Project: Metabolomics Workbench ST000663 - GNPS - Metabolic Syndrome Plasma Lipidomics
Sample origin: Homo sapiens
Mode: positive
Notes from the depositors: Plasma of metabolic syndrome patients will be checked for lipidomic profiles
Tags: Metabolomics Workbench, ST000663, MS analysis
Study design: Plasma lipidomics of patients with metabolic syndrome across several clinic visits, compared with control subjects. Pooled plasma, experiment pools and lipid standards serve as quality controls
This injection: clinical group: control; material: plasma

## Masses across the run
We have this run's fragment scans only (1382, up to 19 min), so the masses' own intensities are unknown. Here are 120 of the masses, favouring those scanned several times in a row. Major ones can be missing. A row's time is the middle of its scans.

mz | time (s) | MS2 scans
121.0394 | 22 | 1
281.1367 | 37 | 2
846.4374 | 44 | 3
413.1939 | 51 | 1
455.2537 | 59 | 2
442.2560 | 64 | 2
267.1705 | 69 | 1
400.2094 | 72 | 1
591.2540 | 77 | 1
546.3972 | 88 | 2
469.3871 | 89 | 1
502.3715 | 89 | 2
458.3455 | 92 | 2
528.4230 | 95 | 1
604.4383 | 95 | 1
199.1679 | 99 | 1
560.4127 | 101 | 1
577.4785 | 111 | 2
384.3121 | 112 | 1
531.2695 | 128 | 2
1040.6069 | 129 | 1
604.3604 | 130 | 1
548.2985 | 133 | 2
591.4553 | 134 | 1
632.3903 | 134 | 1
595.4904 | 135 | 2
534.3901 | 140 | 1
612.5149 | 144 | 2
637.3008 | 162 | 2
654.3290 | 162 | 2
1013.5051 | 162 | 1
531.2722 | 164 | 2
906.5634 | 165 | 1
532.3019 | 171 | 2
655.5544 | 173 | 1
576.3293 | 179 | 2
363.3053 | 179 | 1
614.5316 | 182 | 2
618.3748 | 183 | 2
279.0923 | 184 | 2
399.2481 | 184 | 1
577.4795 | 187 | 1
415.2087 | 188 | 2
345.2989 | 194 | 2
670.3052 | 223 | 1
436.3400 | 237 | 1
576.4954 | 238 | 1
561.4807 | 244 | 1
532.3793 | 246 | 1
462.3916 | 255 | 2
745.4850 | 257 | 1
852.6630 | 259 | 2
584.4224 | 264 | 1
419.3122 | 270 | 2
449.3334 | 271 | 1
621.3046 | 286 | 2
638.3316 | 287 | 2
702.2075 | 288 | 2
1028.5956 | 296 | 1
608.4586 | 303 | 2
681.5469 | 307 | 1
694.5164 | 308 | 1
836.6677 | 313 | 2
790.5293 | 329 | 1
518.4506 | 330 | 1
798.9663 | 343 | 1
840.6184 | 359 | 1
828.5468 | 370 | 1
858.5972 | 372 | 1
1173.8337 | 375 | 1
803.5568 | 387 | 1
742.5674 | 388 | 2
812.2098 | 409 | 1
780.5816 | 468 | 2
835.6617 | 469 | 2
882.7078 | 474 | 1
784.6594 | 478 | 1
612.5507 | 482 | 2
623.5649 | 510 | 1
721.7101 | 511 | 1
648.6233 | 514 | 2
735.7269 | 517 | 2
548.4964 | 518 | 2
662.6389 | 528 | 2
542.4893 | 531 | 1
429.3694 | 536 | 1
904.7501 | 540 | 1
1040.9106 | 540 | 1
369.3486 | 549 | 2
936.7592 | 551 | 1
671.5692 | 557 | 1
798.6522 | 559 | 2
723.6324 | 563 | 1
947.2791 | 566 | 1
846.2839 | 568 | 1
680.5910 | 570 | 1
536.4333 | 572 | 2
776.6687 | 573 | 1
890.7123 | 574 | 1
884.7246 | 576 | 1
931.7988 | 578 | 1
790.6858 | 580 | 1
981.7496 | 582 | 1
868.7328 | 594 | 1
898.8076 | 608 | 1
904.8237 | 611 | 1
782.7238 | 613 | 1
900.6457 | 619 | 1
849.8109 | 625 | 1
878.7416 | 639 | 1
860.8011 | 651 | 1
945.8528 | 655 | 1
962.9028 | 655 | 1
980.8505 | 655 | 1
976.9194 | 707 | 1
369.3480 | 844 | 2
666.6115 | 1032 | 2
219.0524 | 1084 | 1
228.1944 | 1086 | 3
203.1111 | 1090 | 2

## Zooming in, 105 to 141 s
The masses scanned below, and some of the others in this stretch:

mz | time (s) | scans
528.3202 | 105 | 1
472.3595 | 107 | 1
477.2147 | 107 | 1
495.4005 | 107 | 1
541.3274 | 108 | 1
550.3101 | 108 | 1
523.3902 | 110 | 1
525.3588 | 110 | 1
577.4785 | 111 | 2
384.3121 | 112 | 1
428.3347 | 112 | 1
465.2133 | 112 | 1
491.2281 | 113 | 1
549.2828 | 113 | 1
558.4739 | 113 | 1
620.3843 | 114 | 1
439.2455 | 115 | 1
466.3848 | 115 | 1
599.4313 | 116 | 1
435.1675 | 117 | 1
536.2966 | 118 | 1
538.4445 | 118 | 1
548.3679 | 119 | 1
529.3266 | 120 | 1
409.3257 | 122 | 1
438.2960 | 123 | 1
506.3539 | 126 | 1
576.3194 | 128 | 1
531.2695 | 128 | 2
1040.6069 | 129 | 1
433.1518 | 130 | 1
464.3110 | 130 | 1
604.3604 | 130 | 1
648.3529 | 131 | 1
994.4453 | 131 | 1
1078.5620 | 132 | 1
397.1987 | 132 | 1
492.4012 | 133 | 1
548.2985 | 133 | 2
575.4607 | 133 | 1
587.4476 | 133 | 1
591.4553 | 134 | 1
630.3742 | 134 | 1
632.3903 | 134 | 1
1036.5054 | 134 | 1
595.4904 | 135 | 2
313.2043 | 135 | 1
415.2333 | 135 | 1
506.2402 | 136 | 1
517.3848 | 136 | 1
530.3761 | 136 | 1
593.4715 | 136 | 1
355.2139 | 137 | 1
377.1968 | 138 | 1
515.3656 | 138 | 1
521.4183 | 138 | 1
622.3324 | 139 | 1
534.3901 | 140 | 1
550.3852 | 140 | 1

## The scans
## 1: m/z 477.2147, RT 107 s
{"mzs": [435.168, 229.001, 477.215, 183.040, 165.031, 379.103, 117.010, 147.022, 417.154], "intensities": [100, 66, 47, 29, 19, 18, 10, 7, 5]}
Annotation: Best ion formula, uncertain: C22H39O7P2+. Likely class: Benzene and substituted derivatives.
Peak formulas, by exact mass: 165.031 C5H10O4P+ | 229.001 C5H11O6P2+ | 435.168 C19H33O7P2+ (C3H6 lost) | 477.215 C22H39O7P2+ precursor

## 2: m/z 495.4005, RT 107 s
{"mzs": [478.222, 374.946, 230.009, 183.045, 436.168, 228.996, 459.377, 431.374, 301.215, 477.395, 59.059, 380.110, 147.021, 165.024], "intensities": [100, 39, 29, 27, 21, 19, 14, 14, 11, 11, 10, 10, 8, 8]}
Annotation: Best ion formula, uncertain: C30H55O5+. A better scan would help confirm this.

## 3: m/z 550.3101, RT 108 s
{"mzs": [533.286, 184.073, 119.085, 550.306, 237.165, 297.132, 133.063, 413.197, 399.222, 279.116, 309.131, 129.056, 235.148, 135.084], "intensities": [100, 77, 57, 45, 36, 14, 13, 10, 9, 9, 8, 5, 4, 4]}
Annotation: Losses from the precursor: NH3 to 533.286. Low-mass fragments fit 119.085 C9H11+. Candidate ion formulas, none certain: C28H44N3O8+, score 0.14.

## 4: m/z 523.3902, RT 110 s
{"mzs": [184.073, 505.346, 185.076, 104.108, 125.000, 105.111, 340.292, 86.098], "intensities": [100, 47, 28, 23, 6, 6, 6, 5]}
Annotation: Best ion formula, uncertain: C27H57NO6P+. The selected precursor is its M+1 isotope peak.

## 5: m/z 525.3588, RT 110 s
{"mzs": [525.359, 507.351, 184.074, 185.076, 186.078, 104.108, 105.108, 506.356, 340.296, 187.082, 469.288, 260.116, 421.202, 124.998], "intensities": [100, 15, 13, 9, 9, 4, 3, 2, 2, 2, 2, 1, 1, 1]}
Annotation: Losses from the precursor: H2O to 507.351. Low-mass fragments fit 104.108 C5H14NO+. Candidate ion formulas, none certain: C27H49N4O6+, score 0.15.

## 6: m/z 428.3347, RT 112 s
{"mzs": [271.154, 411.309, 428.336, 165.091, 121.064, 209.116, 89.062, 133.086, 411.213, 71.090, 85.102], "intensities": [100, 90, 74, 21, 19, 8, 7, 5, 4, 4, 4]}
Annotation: Likely formula C24H42O5 ([M+NH4]+, ion C24H46NO5+).
Peak formulas, by exact mass: 85.102 C6H13+ | 121.064 C8H9O+ | 165.091 C10H13O2+ | 209.116 C12H17O3+ | 271.154 C14H23O5+ | 411.309 C24H43O5+ (NH3 lost) | 428.336 C24H46NO5+ precursor

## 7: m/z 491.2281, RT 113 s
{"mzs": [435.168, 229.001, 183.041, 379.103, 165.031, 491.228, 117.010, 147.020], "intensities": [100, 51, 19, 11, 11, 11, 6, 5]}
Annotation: Best ion formula, uncertain: C23H41O7P2+. Likely class: Benzene and substituted derivatives.
Peak formulas, by exact mass: 147.020 C5H8O3P+ | 165.031 C5H10O4P+ | 229.001 C5H11O6P2+ | 379.103 C15H25O7P2+ | 435.168 C19H33O7P2+ (C4H8 lost) | 491.228 C23H41O7P2+ precursor

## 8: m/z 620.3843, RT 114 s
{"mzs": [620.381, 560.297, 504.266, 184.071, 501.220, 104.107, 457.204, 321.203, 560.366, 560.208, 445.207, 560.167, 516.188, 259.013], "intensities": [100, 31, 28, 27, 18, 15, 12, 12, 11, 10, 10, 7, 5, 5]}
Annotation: Best ion formula, uncertain: C31H59NO9P+. A better scan would help confirm this.

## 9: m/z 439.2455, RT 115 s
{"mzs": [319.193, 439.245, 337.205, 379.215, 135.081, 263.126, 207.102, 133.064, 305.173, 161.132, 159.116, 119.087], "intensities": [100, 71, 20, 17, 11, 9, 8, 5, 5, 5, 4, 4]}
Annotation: Low-mass fragments fit 161.132 C12H17+, 135.081 C9H11O+.

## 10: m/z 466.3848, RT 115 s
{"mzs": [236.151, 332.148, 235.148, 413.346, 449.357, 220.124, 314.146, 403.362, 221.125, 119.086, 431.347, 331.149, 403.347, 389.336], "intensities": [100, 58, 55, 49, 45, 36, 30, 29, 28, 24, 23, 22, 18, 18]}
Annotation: Best ion formula, uncertain: C28H52NO4+.

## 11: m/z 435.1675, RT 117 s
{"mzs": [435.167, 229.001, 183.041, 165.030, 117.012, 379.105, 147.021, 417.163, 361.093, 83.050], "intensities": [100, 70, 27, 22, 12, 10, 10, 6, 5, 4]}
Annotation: Likely formula C19H32O7P2 ([M+H]+, ion C19H33O7P2+).
Possible structures for C19H32O7P2 [M+H]+ (probability): CC(C)(C)c1ccc(OP2OCC(CO)(COP(O)O)CO2)c(C(C)(C)C)c1 (in silico): 20% | none of these: 80%
Peak formulas, by exact mass: 147.021 C5H8O3P+ | 165.030 C5H10O4P+ | 229.001 C5H11O6P2+ | 361.093 C15H23O6P2+ (C4H10O lost) | 379.105 C15H25O7P2+ (C4H8 lost) | 435.167 C19H33O7P2+ precursor

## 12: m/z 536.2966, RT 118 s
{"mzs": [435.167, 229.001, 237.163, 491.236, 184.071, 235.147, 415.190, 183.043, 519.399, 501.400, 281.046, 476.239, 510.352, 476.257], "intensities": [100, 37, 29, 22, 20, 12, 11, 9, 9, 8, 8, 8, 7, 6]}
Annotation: Candidate ion formulas, none certain: C25H47NO9P+, score 0.11.

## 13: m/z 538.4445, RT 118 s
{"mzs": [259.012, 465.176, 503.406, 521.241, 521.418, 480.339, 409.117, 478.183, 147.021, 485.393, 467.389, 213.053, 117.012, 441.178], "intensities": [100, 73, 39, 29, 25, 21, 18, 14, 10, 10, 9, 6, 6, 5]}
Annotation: Likely formula C32H56O5 ([M+NH4]+, ion C32H60NO5+). Some main peaks are unassigned, so the spectrum may be mixed.

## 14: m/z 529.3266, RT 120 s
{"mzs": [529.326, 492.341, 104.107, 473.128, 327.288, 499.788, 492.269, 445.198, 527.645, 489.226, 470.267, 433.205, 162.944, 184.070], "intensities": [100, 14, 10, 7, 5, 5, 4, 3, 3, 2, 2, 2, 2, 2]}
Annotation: Low-mass fragments fit 104.107 C5H14NO+.

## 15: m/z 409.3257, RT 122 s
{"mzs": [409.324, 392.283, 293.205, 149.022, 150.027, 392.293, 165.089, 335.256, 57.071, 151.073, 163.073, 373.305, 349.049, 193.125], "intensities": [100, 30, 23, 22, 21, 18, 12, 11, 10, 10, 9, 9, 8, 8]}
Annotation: Losses from the precursor: 2 H2O to 373.305. Low-mass fragments fit 57.071 C4H9+.

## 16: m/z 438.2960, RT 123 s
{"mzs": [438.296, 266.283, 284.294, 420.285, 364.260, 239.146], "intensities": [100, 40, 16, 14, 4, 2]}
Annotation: Lipid LPE O-16:1 (C21H44NO6P, [M+H]+), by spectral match.
Peak formulas, by exact mass: 266.283 C18H36N+ | 284.294 C18H38NO+ | 364.260 C18H39NO4P+ (C3H6O2 lost) | 420.285 C21H43NO5P+ (H2O lost) | 438.296 C21H45NO6P+ precursor

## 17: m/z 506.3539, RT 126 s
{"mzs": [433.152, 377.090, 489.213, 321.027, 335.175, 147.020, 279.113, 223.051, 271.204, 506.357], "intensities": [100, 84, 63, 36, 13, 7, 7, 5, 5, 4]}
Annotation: Best ion formula, uncertain: C26H53NO6P+. Some main peaks are unassigned, so the spectrum may be mixed.

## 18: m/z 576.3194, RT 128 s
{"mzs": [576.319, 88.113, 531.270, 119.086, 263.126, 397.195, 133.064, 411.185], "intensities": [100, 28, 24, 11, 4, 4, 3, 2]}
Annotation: Low-mass fragments fit 119.086 C9H11+, 88.113 C5H14N+.

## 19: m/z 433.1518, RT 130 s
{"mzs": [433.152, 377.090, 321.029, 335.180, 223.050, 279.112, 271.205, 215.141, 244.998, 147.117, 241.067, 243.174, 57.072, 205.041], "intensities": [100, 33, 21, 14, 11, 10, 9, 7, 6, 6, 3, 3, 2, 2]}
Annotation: Losses from the precursor: C4H8 to 377.090. Low-mass fragments fit 147.117 C11H15+.

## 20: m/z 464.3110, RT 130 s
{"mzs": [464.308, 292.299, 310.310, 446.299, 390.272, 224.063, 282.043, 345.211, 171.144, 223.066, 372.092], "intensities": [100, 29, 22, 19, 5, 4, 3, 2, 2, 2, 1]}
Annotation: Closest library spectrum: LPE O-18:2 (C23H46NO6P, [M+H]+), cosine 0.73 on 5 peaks; too weak to name it.

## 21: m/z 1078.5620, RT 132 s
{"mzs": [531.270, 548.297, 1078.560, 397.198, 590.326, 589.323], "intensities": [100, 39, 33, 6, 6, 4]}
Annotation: Best ion formula, uncertain: C66H80NO12+. This ion alone may not settle the call. Some main peaks are unassigned, so the spectrum may be mixed.

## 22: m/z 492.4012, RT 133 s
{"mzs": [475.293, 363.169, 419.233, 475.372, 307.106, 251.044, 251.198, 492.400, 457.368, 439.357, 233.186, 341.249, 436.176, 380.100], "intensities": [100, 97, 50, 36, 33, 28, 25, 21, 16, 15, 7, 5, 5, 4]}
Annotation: Best ion formula, uncertain: C30H54NO4+. This spectrum alone may not be enough to confirm it. Some main peaks are unassigned, so the spectrum may be mixed.

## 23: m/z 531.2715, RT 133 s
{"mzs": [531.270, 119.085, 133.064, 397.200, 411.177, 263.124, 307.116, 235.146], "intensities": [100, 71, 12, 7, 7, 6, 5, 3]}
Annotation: Best ion formula, uncertain: C33H39O6+. This ion alone may not settle the call.
Peak formulas, by exact mass: 119.085 C9H11+ | 133.064 C9H9O+ | 235.146 C18H19+ | 307.116 C16H19O6+ | 397.200 C24H29O5+ | 411.177 C24H27O6+ | 531.270 C33H39O6+ precursor

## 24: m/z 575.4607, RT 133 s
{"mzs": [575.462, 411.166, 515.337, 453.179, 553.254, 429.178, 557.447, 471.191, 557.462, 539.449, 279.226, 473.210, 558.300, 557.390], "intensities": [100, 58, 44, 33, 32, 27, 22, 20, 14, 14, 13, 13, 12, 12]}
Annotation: Best ion formula, uncertain: C36H63O5+. A better scan would help confirm this.

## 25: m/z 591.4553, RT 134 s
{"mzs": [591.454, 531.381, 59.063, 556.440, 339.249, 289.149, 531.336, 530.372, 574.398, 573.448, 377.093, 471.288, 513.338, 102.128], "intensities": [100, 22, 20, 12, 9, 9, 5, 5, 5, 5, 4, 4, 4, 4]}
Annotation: The ion is C34H64NaO6+. This ion alone may not settle the call.

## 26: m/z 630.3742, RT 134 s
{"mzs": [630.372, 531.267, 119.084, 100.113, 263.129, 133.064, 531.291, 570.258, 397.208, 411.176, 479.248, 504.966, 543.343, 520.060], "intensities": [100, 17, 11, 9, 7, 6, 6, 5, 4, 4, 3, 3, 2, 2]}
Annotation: Low-mass fragments fit 100.113 C6H14N+. Candidate ion formulas, none certain: C32H57NO9P+, score 0.10.

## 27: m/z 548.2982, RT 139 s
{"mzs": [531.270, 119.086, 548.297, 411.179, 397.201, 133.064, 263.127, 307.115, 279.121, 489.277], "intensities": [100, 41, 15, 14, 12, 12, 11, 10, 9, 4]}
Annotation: Likely formula C33H38O6 ([M+NH4]+, ion C33H42NO6+).
Peak formulas, by exact mass: 119.086 C9H11+ | 133.064 C9H9O+ | 263.127 C15H19O4+ | 279.121 C15H19O5+ | 307.115 C16H19O6+ | 397.201 C24H29O5+ | 411.179 C24H27O6+ | 531.270 C33H39O6+ (NH3 lost) | 548.297 C33H42NO6+ precursor

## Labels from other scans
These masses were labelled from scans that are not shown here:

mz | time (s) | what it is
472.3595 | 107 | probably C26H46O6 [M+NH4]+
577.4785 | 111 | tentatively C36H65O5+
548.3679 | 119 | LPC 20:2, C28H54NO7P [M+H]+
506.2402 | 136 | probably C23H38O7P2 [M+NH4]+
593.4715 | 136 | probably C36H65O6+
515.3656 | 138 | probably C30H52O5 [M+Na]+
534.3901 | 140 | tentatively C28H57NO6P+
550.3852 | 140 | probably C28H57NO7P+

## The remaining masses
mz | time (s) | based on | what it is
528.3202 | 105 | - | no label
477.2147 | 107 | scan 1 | tentatively C22H39O7P2+
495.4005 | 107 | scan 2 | tentatively C30H55O5+
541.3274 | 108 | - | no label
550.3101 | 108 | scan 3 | no label
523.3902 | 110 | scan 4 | perhaps an isotope peak of C27H57NO6P+
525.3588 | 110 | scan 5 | no label
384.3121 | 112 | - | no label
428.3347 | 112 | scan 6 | probably C24H42O5 [M+NH4]+
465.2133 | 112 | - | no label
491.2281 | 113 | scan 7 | tentatively C23H41O7P2+
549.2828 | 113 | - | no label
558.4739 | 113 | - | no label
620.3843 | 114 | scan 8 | tentatively C31H59NO9P+
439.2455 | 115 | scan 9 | no label
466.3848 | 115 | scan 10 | tentatively C28H52NO4+
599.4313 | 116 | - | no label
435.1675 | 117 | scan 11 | probably C19H32O7P2 [M+H]+
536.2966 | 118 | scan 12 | no label
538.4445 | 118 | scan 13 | probably C32H56O5 [M+NH4]+ (the spectrum may be mixed)
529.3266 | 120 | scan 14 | no label
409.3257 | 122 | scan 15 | no label
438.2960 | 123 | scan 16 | putatively LPE O-16:1, C21H44NO6P [M+H]+
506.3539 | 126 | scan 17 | tentatively C26H53NO6P+ (the spectrum may be mixed)
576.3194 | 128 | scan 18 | no label
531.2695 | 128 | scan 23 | tentatively C33H39O6+
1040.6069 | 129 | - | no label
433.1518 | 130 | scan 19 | no label
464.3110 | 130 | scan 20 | no label
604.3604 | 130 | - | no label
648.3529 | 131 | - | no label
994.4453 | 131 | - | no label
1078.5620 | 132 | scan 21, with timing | probably [2M+NH4]+ of the molecule that gives 548.2985 (C33H38O6)
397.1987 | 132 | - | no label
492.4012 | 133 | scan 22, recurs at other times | tentatively C30H54NO4+ (the spectrum may be mixed) (perhaps background, or a peak's tail)
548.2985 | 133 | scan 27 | probably C33H38O6 [M+NH4]+
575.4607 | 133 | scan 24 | tentatively C36H63O5+
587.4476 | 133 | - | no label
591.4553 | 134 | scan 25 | probably C34H64NaO6+
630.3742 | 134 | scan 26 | no label
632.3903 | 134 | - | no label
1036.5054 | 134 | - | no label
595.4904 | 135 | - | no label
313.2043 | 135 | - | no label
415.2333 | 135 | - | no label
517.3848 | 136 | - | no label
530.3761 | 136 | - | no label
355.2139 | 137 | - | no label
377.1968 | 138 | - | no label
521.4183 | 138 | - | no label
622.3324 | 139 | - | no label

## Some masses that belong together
- At 133 s, 2 masses probably come from one molecule, C33H38O6: 548.2985 [M+NH4]+ and 1078.5620 [2M+NH4]+.